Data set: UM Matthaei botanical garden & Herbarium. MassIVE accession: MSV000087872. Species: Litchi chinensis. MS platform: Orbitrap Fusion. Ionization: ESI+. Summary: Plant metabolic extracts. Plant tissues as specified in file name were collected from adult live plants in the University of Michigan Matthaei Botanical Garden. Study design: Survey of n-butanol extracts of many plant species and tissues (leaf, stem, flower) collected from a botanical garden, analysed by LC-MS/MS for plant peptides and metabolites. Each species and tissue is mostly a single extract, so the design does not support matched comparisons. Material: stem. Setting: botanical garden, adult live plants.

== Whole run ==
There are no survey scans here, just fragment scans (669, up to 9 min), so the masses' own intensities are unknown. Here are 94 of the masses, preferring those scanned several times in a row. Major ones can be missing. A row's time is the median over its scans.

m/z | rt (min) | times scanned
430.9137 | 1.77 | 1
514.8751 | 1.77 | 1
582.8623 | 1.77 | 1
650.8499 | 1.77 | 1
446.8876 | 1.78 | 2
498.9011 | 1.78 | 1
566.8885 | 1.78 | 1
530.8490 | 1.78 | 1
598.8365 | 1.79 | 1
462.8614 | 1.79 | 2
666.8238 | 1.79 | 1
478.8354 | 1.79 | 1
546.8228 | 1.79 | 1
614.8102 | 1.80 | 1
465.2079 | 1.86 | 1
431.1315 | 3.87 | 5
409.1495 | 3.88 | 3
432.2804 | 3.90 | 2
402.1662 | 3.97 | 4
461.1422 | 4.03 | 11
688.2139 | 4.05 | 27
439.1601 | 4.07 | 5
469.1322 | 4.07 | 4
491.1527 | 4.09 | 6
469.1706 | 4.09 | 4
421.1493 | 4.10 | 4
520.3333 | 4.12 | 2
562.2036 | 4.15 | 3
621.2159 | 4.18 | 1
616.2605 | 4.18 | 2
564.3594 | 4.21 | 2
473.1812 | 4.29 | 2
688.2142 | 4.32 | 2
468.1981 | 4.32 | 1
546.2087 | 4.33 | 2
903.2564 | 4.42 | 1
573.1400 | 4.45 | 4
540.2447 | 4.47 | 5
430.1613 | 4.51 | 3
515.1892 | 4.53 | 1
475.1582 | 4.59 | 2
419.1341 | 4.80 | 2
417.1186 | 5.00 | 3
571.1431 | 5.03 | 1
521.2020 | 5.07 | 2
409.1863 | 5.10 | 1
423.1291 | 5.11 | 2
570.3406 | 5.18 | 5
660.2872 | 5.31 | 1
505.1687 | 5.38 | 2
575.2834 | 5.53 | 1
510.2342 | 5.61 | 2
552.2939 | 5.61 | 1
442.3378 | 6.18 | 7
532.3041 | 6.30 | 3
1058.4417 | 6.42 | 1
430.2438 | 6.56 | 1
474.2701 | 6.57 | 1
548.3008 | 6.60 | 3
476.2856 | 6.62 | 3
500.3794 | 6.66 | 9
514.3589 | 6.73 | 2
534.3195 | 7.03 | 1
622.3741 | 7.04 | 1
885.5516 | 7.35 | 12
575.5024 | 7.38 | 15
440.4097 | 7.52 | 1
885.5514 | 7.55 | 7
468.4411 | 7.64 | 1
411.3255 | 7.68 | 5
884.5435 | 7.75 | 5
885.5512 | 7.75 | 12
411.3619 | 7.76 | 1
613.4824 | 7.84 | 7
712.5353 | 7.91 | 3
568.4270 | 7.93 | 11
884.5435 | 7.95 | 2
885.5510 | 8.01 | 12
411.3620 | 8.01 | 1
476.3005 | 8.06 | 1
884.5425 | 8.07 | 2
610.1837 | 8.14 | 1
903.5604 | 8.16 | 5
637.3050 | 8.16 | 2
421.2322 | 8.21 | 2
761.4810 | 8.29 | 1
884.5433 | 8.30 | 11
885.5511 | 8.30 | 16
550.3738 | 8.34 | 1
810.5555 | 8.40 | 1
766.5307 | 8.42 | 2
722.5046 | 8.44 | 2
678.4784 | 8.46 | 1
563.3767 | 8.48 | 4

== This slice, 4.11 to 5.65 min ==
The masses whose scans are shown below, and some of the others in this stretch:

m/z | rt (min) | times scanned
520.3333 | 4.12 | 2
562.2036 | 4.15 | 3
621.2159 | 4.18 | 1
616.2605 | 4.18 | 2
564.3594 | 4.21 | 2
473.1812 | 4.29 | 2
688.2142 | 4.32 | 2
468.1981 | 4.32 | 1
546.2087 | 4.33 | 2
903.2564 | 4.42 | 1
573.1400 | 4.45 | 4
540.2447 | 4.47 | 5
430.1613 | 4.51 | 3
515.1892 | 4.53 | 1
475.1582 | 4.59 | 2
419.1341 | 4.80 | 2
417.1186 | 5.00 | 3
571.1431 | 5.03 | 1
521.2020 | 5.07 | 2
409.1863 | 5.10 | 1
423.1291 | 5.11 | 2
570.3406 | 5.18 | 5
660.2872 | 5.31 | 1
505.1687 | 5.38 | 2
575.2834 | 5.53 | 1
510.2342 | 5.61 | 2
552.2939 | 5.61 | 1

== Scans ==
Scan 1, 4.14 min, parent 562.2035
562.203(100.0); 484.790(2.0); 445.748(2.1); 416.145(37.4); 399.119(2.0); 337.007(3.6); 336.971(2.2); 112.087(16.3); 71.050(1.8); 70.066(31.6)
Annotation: Losses from the precursor: C6H10O4 to 416.145. By mass alone: 70.066 C4H8N+. Candidate ion formulas, none certain: C26H32N3O11+, score 0.14.

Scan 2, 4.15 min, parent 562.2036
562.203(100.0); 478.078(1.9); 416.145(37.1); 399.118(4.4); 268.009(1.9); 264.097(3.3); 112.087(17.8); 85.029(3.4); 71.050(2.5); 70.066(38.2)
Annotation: Losses from the precursor: C6H10O4 to 416.145. By mass alone: 85.029 C4H5O2+, 71.050 C4H7O+, 70.066 C4H8N+. Candidate ion formulas, none certain: C26H32N3O11+, score 0.13.

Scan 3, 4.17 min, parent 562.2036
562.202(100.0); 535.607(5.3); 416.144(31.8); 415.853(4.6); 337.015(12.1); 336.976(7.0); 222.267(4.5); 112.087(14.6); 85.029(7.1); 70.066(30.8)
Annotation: Losses from the precursor: C6H10O4 to 416.144. By mass alone: 85.029 C4H5O2+, 70.066 C4H8N+.

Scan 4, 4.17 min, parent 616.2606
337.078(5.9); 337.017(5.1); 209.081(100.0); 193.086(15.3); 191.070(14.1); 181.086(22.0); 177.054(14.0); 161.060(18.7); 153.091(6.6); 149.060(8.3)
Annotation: Tentatively COc1cc(C=CCO)cc(OC)c1OC(CO)C(O)c1cc(OC)c(OC2OC(CO)C(O)C(O)C2O)c(OC)c1 or a related isomer (C28H38O14, [M+NH4]+). Likely class: Lignan glycosides.
Possible structures for C28H38O14 [M+NH4]+ (probability): 0.11 COc1cc(C=CCO)cc(OC)c1OC(CO)C(O)c1cc(OC)c(OC2OC(CO)C(O)C(O)C2O)c(OC)c1 | 0.09 COc1cc(C(O)C(COC2OC(CO)C(O)C(O)C2O)Oc2c(OC)cc(C=CCO)cc2OC)cc(OC)c1O | 0.04 COc1cc(C(O)C(CO)Oc2c(OC)cc(C=CCOC3OC(CO)C(O)C(O)C3O)cc2OC)cc(OC)c1O | 0.03 COc1cc(C(O)C(COC2C(O)OC(CO)C(O)C2O)Oc2c(OC)cc(C=CCO)cc2OC)cc(OC)c1O | 0.73 other
Annotated peaks: 149.060: C9H9O2+ | 153.091: C9H13O2+ | 161.060: C10H9O2+ | 177.054: C10H9O3+ | 181.086: C10H13O3+ | 191.070: C11H11O3+ | 193.086: C11H13O3+ | 209.081: C11H13O4+ | 337.078: C12H17O11+

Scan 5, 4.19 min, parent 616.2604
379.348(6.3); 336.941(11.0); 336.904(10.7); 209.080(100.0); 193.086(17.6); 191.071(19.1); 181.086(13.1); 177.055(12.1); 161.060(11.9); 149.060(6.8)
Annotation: Tentatively COc1cc(C=CCO)cc(OC)c1OC(CO)C(O)c1cc(OC)c(OC2OC(CO)C(O)C(O)C2O)c(OC)c1 or a related isomer (C28H38O14, [M+NH4]+). Likely class: Lignan glycosides.
Possible structures for C28H38O14 [M+NH4]+ (probability): 0.11 COc1cc(C=CCO)cc(OC)c1OC(CO)C(O)c1cc(OC)c(OC2OC(CO)C(O)C(O)C2O)c(OC)c1 | 0.09 COc1cc(C(O)C(COC2OC(CO)C(O)C(O)C2O)Oc2c(OC)cc(C=CCO)cc2OC)cc(OC)c1O | 0.04 COc1cc(C(O)C(CO)Oc2c(OC)cc(C=CCOC3OC(CO)C(O)C(O)C3O)cc2OC)cc(OC)c1O | 0.03 COc1cc(C(O)C(COC2C(O)OC(CO)C(O)C2O)Oc2c(OC)cc(C=CCO)cc2OC)cc(OC)c1O | 0.73 other
Annotated peaks: 149.060: C9H9O2+ | 161.060: C10H9O2+ | 177.055: C10H9O3+ | 181.086: C10H13O3+ | 191.071: C11H11O3+ | 193.086: C11H13O3+ | 209.080: C11H13O4+

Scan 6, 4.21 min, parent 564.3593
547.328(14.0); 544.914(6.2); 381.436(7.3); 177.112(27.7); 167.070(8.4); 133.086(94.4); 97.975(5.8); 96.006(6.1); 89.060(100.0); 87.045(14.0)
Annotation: Tentative: dodecaethylene glycol (C24H50O13, [M+NH4]+), OCCOCCOCCOCCOCCOCCOCCOCCOCCOCCOCCOCCO, or a close isomer.
Annotated peaks: 87.045: C4H7O2+ | 89.060: C4H9O2+ | 133.086: C6H13O3+ | 177.112: C8H17O4+

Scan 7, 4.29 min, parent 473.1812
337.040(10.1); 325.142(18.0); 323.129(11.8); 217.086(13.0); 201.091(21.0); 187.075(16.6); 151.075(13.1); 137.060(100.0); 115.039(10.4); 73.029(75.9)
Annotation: Ion formula probably C25H29O9+.
Annotated peaks: 73.029: C3H5O2+ | 115.039: C5H7O3+ | 137.060: C8H9O2+ | 151.075: C9H11O2+ | 187.075: C12H11O2+ | 201.091: C13H13O2+ | 217.086: C13H13O3+ | 323.129: C20H19O4+ | 325.142: C20H21O4+

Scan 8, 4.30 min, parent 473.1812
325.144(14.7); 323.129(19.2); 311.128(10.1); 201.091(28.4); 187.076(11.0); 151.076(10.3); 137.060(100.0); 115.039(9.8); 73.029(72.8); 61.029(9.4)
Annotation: Ion formula probably C25H29O9+.
Annotated peaks: 61.029: C2H5O2+ | 73.029: C3H5O2+ | 115.039: C5H7O3+ | 137.060: C8H9O2+ | 151.076: C9H11O2+ | 187.076: C12H11O2+ | 201.091: C13H13O2+ | 311.128: C19H19O4+ | 323.129: C20H19O4+ | 325.144: C20H21O4+

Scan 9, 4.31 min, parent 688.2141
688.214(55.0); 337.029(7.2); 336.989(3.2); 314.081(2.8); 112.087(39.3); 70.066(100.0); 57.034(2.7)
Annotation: By mass alone: 112.087 C5H10N3+, 70.066 C4H8N+. Candidate ion formulas, none certain: C35H34N3O12+, score 0.10.

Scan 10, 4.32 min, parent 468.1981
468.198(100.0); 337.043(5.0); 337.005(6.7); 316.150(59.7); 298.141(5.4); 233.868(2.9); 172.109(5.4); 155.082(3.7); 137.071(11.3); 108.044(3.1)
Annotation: By mass alone: 155.082 C7H11N2O2+. Candidate ion formulas, none certain: C21H30N3O9+, score 0.31.

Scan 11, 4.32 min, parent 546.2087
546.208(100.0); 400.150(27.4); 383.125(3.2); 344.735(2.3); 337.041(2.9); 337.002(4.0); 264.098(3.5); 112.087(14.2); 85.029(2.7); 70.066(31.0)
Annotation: Likely formula C29H33NO8 ([M+Na]+, ion C29H33NNaO8+). This ion alone may not settle the call.
Annotated peaks: 70.066: C4H8N+ | 85.029: C4H5O2+ | 264.098: C12H17NaO5+• | 383.125: C23H20NaO4+ | 546.208: C29H33NNaO8+ (precursor)

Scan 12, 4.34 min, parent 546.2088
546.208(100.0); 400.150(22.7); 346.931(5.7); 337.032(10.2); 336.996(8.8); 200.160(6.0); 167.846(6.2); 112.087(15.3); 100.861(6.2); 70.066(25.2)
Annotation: Likely formula C29H33NO8 ([M+Na]+, ion C29H33NNaO8+). This ion alone may not settle the call.
Annotated peaks: 70.066: C4H8N+ | 337.032: C16H10NaO7+ | 546.208: C29H33NNaO8+ (precursor)

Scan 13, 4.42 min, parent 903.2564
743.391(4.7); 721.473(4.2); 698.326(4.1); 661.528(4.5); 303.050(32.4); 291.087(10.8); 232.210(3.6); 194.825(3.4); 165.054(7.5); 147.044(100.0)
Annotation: Likely formula C42H46O22 ([M+H]+, ion C42H47O22+). Likely class: Flavonoids.
Possible structures for C42H46O22 [M+H]+ (probability): 0.19 CC1OC(OCC2OC(Oc3c(-c4ccc(O)c(O)c4)oc4cc(OC5OC(C)C(O)C(O)C5O)cc(O)c4c3=O)C(O)C(O)C2OC(=O)C=Cc2ccc(O)cc2)C(O)C(O)C1O | 0.12 CC1OC(Oc2cc(O)c3c(=O)c(OC4OC(COC(=O)C=Cc5ccc(O)cc5)C(O)C(O)C4OC4OC(C)C(O)C(O)C4O)c(-c4ccc(O)c(O)c4)oc3c2)C(O)C(O)C1O | 0.03 Sarmenoside II, CC1OC(Oc2cc(O)c3c(=O)c(OC4OC(C)C(O)C(O)C4OC4OC(COC(=O)C=Cc5ccc(O)cc5)C(O)C(O)C4O)c(-c4ccc(O)c(O)c4)oc3c2)C(O)C(O)C1O | 0.66 other
Annotated peaks: 147.044: C9H7O2+ | 291.087: C15H15O6+ | 303.050: C15H11O7+

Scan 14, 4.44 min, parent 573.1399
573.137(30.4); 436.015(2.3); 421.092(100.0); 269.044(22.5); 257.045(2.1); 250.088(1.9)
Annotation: Ion formula probably C31H25O11+.
Annotated peaks: 269.044: C15H9O5+ | 421.092: C23H17O8+ | 573.137: C31H25O11+ (precursor)

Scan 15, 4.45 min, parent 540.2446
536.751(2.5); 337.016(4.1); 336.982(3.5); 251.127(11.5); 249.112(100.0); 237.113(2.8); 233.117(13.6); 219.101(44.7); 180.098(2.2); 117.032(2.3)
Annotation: Tentatively COc1cc(C2c3c(cc(OC)c(O)c3OC)CC(CO)C2COC2OCC(O)C(O)C2O)ccc1O or a related isomer (C26H34O11, [M+NH4]+).
Possible structures for C26H34O11 [M+NH4]+ (probability): 0.14 COc1cc(C2c3c(cc(OC)c(O)c3OC)CC(CO)C2COC2OCC(O)C(O)C2O)ccc1O | 0.86 other
Annotated peaks: 219.101: C13H15O3+ | 233.117: C14H17O3+ | 249.112: C14H17O4+ | 251.127: C14H19O4+

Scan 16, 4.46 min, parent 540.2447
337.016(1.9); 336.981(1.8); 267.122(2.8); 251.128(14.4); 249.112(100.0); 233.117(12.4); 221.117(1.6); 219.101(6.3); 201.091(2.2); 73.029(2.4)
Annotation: Tentatively COc1cc(C2c3c(cc(OC)c(O)c3OC)CC(CO)C2COC2OCC(O)C(O)C2O)ccc1O or a related isomer (C26H34O11, [M+NH4]+).
Possible structures for C26H34O11 [M+NH4]+ (probability): 0.14 COc1cc(C2c3c(cc(OC)c(O)c3OC)CC(CO)C2COC2OCC(O)C(O)C2O)ccc1O | 0.86 other
Annotated peaks: 219.101: C13H15O3+ | 233.117: C14H17O3+ | 249.112: C14H17O4+ | 251.128: C14H19O4+

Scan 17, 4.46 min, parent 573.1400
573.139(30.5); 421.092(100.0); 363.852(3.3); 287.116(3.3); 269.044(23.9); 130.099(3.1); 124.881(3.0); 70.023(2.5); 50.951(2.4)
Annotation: Candidate ion formulas, none certain: C31H25O11+, score 0.40.

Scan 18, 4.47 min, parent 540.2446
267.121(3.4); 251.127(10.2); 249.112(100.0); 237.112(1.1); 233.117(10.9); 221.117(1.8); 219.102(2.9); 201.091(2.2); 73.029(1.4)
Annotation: Tentatively COc1cc(C2c3c(cc(OC)c(O)c3OC)CC(CO)C2COC2OCC(O)C(O)C2O)ccc1O or a related isomer (C26H34O11, [M+NH4]+). Likely class: Lignan glycosides.
Possible structures for C26H34O11 [M+NH4]+ (probability): 0.14 COc1cc(C2c3c(cc(OC)c(O)c3OC)CC(CO)C2COC2OCC(O)C(O)C2O)ccc1O | 0.86 other
Annotated peaks: 233.117: C14H17O3+ | 249.112: C14H17O4+ | 251.127: C14H19O4+

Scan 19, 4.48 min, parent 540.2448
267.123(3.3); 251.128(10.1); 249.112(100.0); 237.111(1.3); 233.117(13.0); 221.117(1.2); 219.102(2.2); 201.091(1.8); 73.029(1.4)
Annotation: Tentatively COc1cc(C2c3c(cc(OC)c(O)c3OC)CC(CO)C2COC2OCC(O)C(O)C2O)ccc1O or a related isomer (C26H34O11, [M+NH4]+). Likely class: Lignan glycosides.
Possible structures for C26H34O11 [M+NH4]+ (probability): 0.14 COc1cc(C2c3c(cc(OC)c(O)c3OC)CC(CO)C2COC2OCC(O)C(O)C2O)ccc1O | 0.86 other
Annotated peaks: 233.117: C14H17O3+ | 249.112: C14H17O4+ | 251.128: C14H19O4+

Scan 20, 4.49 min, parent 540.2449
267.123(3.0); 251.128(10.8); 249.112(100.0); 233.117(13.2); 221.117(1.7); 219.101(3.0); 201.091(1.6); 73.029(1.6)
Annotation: Tentatively COc1cc(C2c3c(cc(OC)c(O)c3OC)CC(CO)C2COC2OCC(O)C(O)C2O)ccc1O or a related isomer (C26H34O11, [M+NH4]+). Likely class: Lignan glycosides.
Possible structures for C26H34O11 [M+NH4]+ (probability): 0.14 COc1cc(C2c3c(cc(OC)c(O)c3OC)CC(CO)C2COC2OCC(O)C(O)C2O)ccc1O | 0.86 other
Annotated peaks: 233.117: C14H17O3+ | 249.112: C14H17O4+ | 251.128: C14H19O4+

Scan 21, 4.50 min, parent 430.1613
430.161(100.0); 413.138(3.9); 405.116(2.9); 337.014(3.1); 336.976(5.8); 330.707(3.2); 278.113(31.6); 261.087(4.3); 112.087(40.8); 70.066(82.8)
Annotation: Candidate ion formulas, none certain: C21H24N3O7+, score 0.85; C16H29N3NaO7S+, score 0.12. If right, neutral C21H23N3O7, [M+H]+. If C21H24N3O7+: fragment formulas: 278.113 C13H16N3O4+, 261.087 C13H13N2O4+, 112.087 C5H10N3+, 70.066 C4H8N+.

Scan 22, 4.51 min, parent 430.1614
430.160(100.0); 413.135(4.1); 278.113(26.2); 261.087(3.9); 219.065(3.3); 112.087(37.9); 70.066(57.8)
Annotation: Candidate ion formulas, none certain: C21H24N3O7+, score 0.80. If right, neutral C21H23N3O7, [M+H]+. If C21H24N3O7+: assigned product ions: 413.135 C21H21N2O7+, 278.113 C13H16N3O4+, 261.087 C13H13N2O4+, 219.065 C12H11O4+, 112.087 C5H10N3+, 70.066 C4H8N+.

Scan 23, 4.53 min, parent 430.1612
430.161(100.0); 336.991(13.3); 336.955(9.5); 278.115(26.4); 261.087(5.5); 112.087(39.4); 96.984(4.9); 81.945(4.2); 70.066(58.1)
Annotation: By mass alone: 112.087 C5H10N3+, 70.066 C4H8N+. Candidate ion formulas, none certain: C21H24N3O7+, score 0.44.

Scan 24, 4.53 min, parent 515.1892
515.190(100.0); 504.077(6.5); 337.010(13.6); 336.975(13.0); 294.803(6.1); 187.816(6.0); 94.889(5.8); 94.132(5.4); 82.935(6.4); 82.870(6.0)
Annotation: Ion formula probably C25H32NaO10+. This scan alone may not settle the call.

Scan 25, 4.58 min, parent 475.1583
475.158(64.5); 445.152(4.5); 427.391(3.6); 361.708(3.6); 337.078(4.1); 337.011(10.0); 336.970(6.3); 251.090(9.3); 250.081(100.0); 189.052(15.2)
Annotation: Likely formula C22H28O10 ([M+Na]+, ion C22H28NaO10+). This scan alone may not settle the call.
Annotated peaks: 189.052: C9H10NaO3+ | 250.081: C11H15NaO5+• | 251.090: C11H16NaO5+ | 475.158: C22H28NaO10+ (precursor)

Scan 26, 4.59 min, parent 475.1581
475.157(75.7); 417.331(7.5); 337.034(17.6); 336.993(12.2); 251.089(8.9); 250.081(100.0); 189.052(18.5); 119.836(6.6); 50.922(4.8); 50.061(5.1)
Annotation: Likely formula C22H28O10 ([M+Na]+, ion C22H28NaO10+). This scan alone may not settle the call.
Annotated peaks: 189.052: C9H10NaO3+ | 250.081: C11H15NaO5+• | 251.089: C11H16NaO5+ | 475.157: C22H28NaO10+ (precursor)

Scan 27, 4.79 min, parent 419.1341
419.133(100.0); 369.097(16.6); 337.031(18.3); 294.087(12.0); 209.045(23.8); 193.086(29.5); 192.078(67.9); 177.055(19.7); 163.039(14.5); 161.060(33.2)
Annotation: Likely formula C21H22O9 ([M+H]+, ion C21H23O9+).
Possible structures for C21H22O9 [M+H]+ (probability): 0.12 COc1cc(C2Oc3cc(C=CC(=O)O)cc(OC)c3OC2CO)cc(OC)c1O (in silico) | 0.07 COc1cc(C2Oc3c(OC)cc4c(c3OC2CO)OC(=O)CC4)cc(OC)c1O (in silico) | 0.04 COC(=O)C=Cc1cc(OC)c2c(c1)OC(c1cc(O)c(O)c(OC)c1)C(CO)O2 | 0.77 other
Annotated peaks: 161.060: C10H9O2+ | 163.039: C9H7O3+ | 177.055: C10H9O3+ | 192.078: C11H12O3+• | 193.086: C11H13O3+ | 209.045: C10H9O5+ | 369.097: C20H17O7+ | 419.133: C21H23O9+ (precursor)

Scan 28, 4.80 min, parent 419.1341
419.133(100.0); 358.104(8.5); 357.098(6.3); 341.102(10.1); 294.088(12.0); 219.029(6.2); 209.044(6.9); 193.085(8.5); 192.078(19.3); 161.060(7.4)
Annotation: Ion formula probably C21H23O9+.
Annotated peaks: 161.060: C10H9O2+ | 192.078: C11H12O3+• | 193.085: C11H13O3+ | 209.044: C10H9O5+ | 219.029: C11H7O5+ | 294.088: C18H14O4+• | 341.102: C19H17O6+ | 357.098: C19H17O7+ | 358.104: C19H18O7+• | 419.133: C21H23O9+ (precursor)

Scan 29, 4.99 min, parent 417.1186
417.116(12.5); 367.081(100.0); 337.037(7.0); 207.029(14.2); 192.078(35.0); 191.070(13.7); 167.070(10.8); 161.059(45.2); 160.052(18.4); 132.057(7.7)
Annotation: Tentatively Cleomiscosin C, COc1cc(C2Oc3c(OC)cc4ccc(=O)oc4c3OC2CO)cc(OC)c1O or a related isomer (C21H20O9, [M+H]+). Likely class: Coumarinolignans.
Possible structures for C21H20O9 [M+H]+ (probability): 0.23 Cleomiscosin C, COc1cc(C2Oc3c(OC)cc4ccc(=O)oc4c3OC2CO)cc(OC)c1O | 0.10 Clemiscosin D, COc1cc(C2Oc3c(c(OC)cc4ccc(=O)oc34)OC2CO)cc(OC)c1O | 0.04 Aleuritin, COc1cc(C2Oc3c(OC)cc4oc(=O)ccc4c3OC2CO)cc(OC)c1O | 0.63 other
Annotated peaks: 160.052: C10H8O2+• | 161.059: C10H9O2+ | 167.070: C9H11O3+ | 191.070: C11H11O3+ | 192.078: C11H12O3+• | 207.029: C10H7O5+ | 367.081: C20H15O7+ | 417.116: C21H21O9+ (precursor)

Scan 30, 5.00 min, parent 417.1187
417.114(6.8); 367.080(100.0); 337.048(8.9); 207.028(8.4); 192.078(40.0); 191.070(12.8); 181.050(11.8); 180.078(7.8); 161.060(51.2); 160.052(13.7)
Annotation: Tentatively Cleomiscosin C, COc1cc(C2Oc3c(OC)cc4ccc(=O)oc4c3OC2CO)cc(OC)c1O or a related isomer (C21H20O9, [M+H]+).
Possible structures for C21H20O9 [M+H]+ (probability): 0.23 Cleomiscosin C, COc1cc(C2Oc3c(OC)cc4ccc(=O)oc4c3OC2CO)cc(OC)c1O | 0.10 Clemiscosin D, COc1cc(C2Oc3c(c(OC)cc4ccc(=O)oc34)OC2CO)cc(OC)c1O | 0.04 Aleuritin, COc1cc(C2Oc3c(OC)cc4oc(=O)ccc4c3OC2CO)cc(OC)c1O | 0.63 other
Annotated peaks: 160.052: C10H8O2+• | 161.060: C10H9O2+ | 181.050: C9H9O4+ | 191.070: C11H11O3+ | 192.078: C11H12O3+• | 207.028: C10H7O5+ | 367.080: C20H15O7+ | 417.114: C21H21O9+ (precursor)

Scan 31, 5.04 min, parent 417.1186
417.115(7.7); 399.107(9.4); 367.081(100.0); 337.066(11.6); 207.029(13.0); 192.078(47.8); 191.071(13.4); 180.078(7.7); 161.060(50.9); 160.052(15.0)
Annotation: Tentatively Cleomiscosin C, COc1cc(C2Oc3c(OC)cc4ccc(=O)oc4c3OC2CO)cc(OC)c1O or a related isomer (C21H20O9, [M+H]+).
Possible structures for C21H20O9 [M+H]+ (probability): 0.23 Cleomiscosin C, COc1cc(C2Oc3c(OC)cc4ccc(=O)oc4c3OC2CO)cc(OC)c1O | 0.10 Clemiscosin D, COc1cc(C2Oc3c(c(OC)cc4ccc(=O)oc34)OC2CO)cc(OC)c1O | 0.04 Aleuritin, COc1cc(C2Oc3c(OC)cc4oc(=O)ccc4c3OC2CO)cc(OC)c1O | 0.63 other
Annotated peaks: 160.052: C10H8O2+• | 161.060: C10H9O2+ | 191.071: C11H11O3+ | 192.078: C11H12O3+• | 207.029: C10H7O5+ | 367.081: C20H15O7+ | 399.107: C21H19O8+ | 417.115: C21H21O9+ (precursor)

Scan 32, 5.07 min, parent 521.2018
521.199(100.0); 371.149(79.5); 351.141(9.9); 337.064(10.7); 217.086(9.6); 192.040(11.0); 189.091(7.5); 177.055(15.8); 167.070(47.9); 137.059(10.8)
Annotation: Ion formula probably C26H33O11+.
Annotated peaks: 137.059: C8H9O2+ | 167.070: C9H11O3+ | 177.055: C10H9O3+ | 189.091: C12H13O2+ | 217.086: C13H13O3+ | 371.149: C21H23O6+ | 521.199: C26H33O11+ (precursor)

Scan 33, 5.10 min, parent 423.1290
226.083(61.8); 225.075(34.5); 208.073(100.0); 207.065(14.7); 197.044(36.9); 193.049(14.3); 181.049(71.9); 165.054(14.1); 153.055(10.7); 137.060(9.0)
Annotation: Tentatively COc1cc(C(=O)C(CO)Oc2c(OC)cc(C(=O)O)cc2OC)cc(OC)c1O or a related isomer (C20H22O10, [M+H]+).
Possible structures for C20H22O10 [M+H]+ (probability): 0.46 COc1cc(C(=O)C(CO)Oc2c(OC)cc(C(=O)O)cc2OC)cc(OC)c1O | 0.54 other
Annotated peaks: 137.060: C8H9O2+ | 153.055: C8H9O3+ | 165.054: C9H9O3+ | 181.049: C9H9O4+ | 193.049: C10H9O4+ | 197.044: C9H9O5+ | 207.065: C11H11O4+ | 208.073: C11H12O4+• | 225.075: C11H13O5+ | 226.083: C11H14O5+•

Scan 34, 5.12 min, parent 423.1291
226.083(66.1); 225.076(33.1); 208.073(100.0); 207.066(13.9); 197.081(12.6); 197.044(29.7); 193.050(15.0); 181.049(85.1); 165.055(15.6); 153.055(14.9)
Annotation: Tentatively COc1cc(C(=O)C(CO)Oc2c(OC)cc(C(=O)O)cc2OC)cc(OC)c1O or a related isomer (C20H22O10, [M+H]+).
Possible structures for C20H22O10 [M+H]+ (probability): 0.45 COc1cc(C(=O)C(CO)Oc2c(OC)cc(C(=O)O)cc2OC)cc(OC)c1O | 0.55 other
Annotated peaks: 153.055: C8H9O3+ | 165.055: C9H9O3+ | 181.049: C9H9O4+ | 193.050: C10H9O4+ | 197.044: C9H9O5+ | 197.081: C10H13O4+ | 207.066: C11H11O4+ | 208.073: C11H12O4+• | 225.076: C11H13O5+ | 226.083: C11H14O5+•

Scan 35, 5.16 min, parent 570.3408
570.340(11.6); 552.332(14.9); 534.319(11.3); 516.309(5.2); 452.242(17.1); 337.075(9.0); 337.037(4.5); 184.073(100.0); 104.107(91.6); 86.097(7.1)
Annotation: A weak lead: LPC 18:1;O3, C26H52NO10P, [M+H]+.
Annotated peaks: 86.097: C5H12N+ | 104.107: C5H14NO+ | 184.073: C5H15NO4P+ | 452.242: C20H39NO8P+ | 516.309: C26H47NO7P+ | 534.319: C26H49NO8P+ | 552.332: C26H51NO9P+ | 570.340: C26H53NO10P+ (precursor)

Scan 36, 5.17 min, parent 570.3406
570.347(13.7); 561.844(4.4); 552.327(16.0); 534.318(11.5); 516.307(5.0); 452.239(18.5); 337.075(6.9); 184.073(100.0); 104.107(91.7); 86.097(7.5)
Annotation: A weak lead: LPC 18:1;O3, C26H52NO10P, [M+H]+.
Annotated peaks: 86.097: C5H12N+ | 104.107: C5H14NO+ | 184.073: C5H15NO4P+ | 534.318: C26H49NO8P+ | 570.347: C26H53NO10P+ (precursor)

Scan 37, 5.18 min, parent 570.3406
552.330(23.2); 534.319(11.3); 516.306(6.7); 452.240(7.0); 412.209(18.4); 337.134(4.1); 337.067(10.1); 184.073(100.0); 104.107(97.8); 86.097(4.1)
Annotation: A weak lead: LPC 18:1;O3, C26H52NO10P, [M+H]+.
Annotated peaks: 86.097: C5H12N+ | 104.107: C5H14NO+ | 184.073: C5H15NO4P+ | 412.209: C17H35NO8P+ | 452.240: C20H39NO8P+ | 534.319: C26H49NO8P+ | 552.330: C26H51NO9P+

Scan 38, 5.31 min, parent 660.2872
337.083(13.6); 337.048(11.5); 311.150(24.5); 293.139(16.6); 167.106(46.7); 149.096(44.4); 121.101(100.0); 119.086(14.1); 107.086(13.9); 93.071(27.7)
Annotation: Likely formula C30H42O15 ([M+NH4]+, ion C30H46NO15+).
Annotated peaks: 93.071: C7H9+ | 107.086: C8H11+ | 119.086: C9H11+ | 121.101: C9H13+ | 149.096: C10H13O+ | 167.106: C10H15O2+ | 293.139: C16H21O5+ | 311.150: C16H23O6+

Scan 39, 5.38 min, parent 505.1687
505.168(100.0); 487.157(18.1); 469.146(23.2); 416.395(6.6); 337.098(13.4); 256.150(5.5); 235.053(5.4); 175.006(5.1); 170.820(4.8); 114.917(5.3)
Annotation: Likely formula C23H30O11 ([M+Na]+, ion C23H30NaO11+). This scan alone may not settle the call.
Possible structures for C23H30O11 [M+Na]+ (probability): 0.10 CC(C)(O)C1CC=C(C(=O)OCC2OC(Oc3ccc(O)c(C(=O)O)c3)C(O)C(O)C2O)CC1 (in silico) | 0.05 CC(C)(O)C1CC=C(C(=O)OCC2OC(Oc3ccc(C(=O)O)c(O)c3)C(O)C(O)C2O)CC1 (in silico) | 0.85 other
Annotated peaks: 487.157: C23H28NaO10+ | 505.168: C23H30NaO11+ (precursor)

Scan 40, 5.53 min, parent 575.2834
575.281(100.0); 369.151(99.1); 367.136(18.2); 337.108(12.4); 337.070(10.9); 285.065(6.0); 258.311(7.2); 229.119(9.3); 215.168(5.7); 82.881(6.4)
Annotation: Ion formula probably C29H44NaO10+.
Possible structures for C29H44O10 [M+Na]+ (probability): 0.27 C=CC(C)(O)CCC=C(C)C(=O)OCC1OC(OC(C)C=CC2(O)C(C)=CC(=O)CC2(C)C)C(O)C(O)C1O | 0.73 other
Annotated peaks: 367.136: C16H24NaO8+ | 369.151: C16H26NaO8+ | 575.281: C29H44NaO10+ (precursor)

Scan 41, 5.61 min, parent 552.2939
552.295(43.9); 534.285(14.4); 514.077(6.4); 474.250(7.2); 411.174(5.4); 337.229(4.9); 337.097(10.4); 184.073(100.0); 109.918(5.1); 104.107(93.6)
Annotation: Losses from the precursor: H2O to 534.285. By mass alone: 104.107 C5H14NO+.

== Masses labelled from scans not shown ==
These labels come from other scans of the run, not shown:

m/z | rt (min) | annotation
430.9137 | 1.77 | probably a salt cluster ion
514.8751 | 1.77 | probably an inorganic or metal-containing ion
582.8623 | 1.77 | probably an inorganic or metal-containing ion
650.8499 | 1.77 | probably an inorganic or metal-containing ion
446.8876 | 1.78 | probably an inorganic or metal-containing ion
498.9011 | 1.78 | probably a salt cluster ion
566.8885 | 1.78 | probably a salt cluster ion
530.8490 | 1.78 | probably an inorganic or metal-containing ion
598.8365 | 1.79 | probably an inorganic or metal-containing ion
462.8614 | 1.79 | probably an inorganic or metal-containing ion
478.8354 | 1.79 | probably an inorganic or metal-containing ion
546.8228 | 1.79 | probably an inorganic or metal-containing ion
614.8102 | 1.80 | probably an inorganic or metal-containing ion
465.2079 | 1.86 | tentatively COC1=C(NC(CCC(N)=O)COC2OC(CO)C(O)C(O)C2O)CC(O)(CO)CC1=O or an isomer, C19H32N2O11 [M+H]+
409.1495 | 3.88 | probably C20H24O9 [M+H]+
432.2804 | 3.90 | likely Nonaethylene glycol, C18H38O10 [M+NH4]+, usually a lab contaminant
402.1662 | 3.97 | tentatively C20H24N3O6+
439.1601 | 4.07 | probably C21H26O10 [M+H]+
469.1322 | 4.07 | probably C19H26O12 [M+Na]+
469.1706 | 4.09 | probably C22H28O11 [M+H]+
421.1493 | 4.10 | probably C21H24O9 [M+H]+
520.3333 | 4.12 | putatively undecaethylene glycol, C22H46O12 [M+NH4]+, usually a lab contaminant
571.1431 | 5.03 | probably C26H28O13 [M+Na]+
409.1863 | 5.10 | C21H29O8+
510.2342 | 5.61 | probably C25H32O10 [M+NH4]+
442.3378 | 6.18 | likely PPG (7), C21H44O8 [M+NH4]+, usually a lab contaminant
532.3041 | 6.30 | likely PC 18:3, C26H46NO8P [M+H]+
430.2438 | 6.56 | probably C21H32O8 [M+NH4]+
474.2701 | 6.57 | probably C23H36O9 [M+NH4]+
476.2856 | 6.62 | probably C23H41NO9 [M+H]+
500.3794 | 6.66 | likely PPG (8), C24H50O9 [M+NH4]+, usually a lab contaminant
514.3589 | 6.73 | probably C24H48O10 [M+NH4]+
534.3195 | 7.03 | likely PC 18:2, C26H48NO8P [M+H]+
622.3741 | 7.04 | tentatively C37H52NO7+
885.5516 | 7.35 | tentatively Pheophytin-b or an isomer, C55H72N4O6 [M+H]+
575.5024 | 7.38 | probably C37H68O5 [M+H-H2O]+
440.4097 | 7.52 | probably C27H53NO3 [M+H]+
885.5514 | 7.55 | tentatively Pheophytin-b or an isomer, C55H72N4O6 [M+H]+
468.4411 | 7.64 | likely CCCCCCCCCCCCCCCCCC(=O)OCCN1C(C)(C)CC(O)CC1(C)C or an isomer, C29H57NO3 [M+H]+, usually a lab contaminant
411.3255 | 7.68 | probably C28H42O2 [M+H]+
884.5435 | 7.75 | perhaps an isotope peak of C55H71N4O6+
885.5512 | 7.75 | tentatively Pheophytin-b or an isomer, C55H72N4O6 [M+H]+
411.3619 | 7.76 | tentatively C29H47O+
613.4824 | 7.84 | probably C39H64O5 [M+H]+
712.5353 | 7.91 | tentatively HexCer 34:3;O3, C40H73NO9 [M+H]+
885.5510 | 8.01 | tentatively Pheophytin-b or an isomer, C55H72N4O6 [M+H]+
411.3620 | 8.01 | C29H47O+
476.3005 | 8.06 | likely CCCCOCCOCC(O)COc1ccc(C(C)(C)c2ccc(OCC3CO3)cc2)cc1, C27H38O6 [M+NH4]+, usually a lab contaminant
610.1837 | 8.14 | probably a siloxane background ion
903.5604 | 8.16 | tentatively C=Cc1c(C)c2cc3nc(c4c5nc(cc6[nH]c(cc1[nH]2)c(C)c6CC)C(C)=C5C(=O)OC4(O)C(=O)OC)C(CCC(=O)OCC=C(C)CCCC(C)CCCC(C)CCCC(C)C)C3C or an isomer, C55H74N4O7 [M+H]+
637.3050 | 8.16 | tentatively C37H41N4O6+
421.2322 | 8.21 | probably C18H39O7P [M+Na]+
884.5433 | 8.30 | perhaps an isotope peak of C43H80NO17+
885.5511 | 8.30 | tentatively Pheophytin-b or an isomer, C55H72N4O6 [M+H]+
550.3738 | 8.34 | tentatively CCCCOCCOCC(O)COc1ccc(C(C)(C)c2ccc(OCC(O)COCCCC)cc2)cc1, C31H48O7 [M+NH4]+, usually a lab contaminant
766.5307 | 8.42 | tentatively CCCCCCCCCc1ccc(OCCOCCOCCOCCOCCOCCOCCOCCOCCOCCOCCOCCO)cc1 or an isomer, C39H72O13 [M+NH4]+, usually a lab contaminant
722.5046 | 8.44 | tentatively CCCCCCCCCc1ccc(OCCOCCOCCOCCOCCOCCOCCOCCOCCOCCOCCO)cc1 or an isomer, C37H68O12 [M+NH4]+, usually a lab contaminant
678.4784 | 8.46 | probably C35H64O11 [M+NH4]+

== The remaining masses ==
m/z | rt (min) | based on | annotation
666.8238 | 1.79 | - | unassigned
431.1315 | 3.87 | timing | probably [M+Na]+ of the molecule that gives 409.1495 (C20H24O9)
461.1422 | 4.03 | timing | probably [M+Na]+ of the molecule that gives 439.1601 (C21H26O10)
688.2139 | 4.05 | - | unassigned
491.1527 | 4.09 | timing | probably [M+Na]+ of the molecule that gives 469.1706 (C22H28O11)
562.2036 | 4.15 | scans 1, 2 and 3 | unassigned
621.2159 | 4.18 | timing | probably [M+Na]+ of the molecule that gives 616.2605 (C28H38O14)
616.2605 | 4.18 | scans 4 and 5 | tentatively COc1cc(C=CCO)cc(OC)c1OC(CO)C(O)c1cc(OC)c(OC2OC(CO)C(O)C(O)C2O)c(OC)c1 or an isomer, C28H38O14 [M+NH4]+
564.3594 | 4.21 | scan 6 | tentatively dodecaethylene glycol or an isomer, C24H50O13 [M+NH4]+, usually a lab contaminant
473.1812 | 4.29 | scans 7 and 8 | tentatively C25H29O9+
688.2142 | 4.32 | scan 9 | unassigned
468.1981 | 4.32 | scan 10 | unassigned
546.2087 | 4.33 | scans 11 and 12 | probably C29H33NO8 [M+Na]+
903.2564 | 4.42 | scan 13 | probably C42H46O22 [M+H]+
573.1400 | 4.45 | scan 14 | tentatively C31H25O11+
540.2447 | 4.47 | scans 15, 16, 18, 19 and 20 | tentatively COc1cc(C2c3c(cc(OC)c(O)c3OC)CC(CO)C2COC2OCC(O)C(O)C2O)ccc1O or an isomer, C26H34O11 [M+NH4]+
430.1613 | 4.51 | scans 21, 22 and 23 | unassigned
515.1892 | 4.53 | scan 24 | tentatively C25H32NaO10+
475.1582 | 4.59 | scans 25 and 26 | probably C22H28O10 [M+Na]+
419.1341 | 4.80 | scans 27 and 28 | probably C21H22O9 [M+H]+
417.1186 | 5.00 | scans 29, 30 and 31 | tentatively Cleomiscosin C or an isomer, C21H20O9 [M+H]+
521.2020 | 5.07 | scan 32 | tentatively C26H33O11+
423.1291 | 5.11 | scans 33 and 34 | tentatively COc1cc(C(=O)C(CO)Oc2c(OC)cc(C(=O)O)cc2OC)cc(OC)c1O or an isomer, C20H22O10 [M+H]+
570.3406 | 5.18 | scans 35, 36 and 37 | tentatively LPC 18:1;O3, C26H52NO10P [M+H]+
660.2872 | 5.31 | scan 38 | probably C30H42O15 [M+NH4]+
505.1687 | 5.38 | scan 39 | probably C23H30O11 [M+Na]+
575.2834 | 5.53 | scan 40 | tentatively C29H44NaO10+
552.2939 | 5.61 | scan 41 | unassigned
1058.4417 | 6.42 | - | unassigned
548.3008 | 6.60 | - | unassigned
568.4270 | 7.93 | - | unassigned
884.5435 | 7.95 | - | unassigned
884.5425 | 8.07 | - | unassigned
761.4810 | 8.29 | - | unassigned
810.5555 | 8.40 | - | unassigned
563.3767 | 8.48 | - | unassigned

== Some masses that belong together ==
- At 3.88 min, 2 masses probably come from one molecule, C20H24O9: 409.1495 [M+H]+ and 431.1315 [M+Na]+.
- At 4.07 min, 2 masses probably come from one molecule, C21H26O10: 439.1601 [M+H]+ and 461.1422 [M+Na]+.
- At 4.09 min, 2 masses probably come from one molecule, C22H28O11: 469.1706 [M+H]+ and 491.1527 [M+Na]+.
- At 4.18 min, 2 masses probably come from one molecule, tentatively COc1cc(C=CCO)cc(OC)c1OC(CO)C(O)c1cc(OC)c(OC2OC(CO)C(O)C(O)C2O)c(OC)c1 or an isomer (C28H38O14): 616.2605 [M+NH4]+ and 621.2159 [M+Na]+.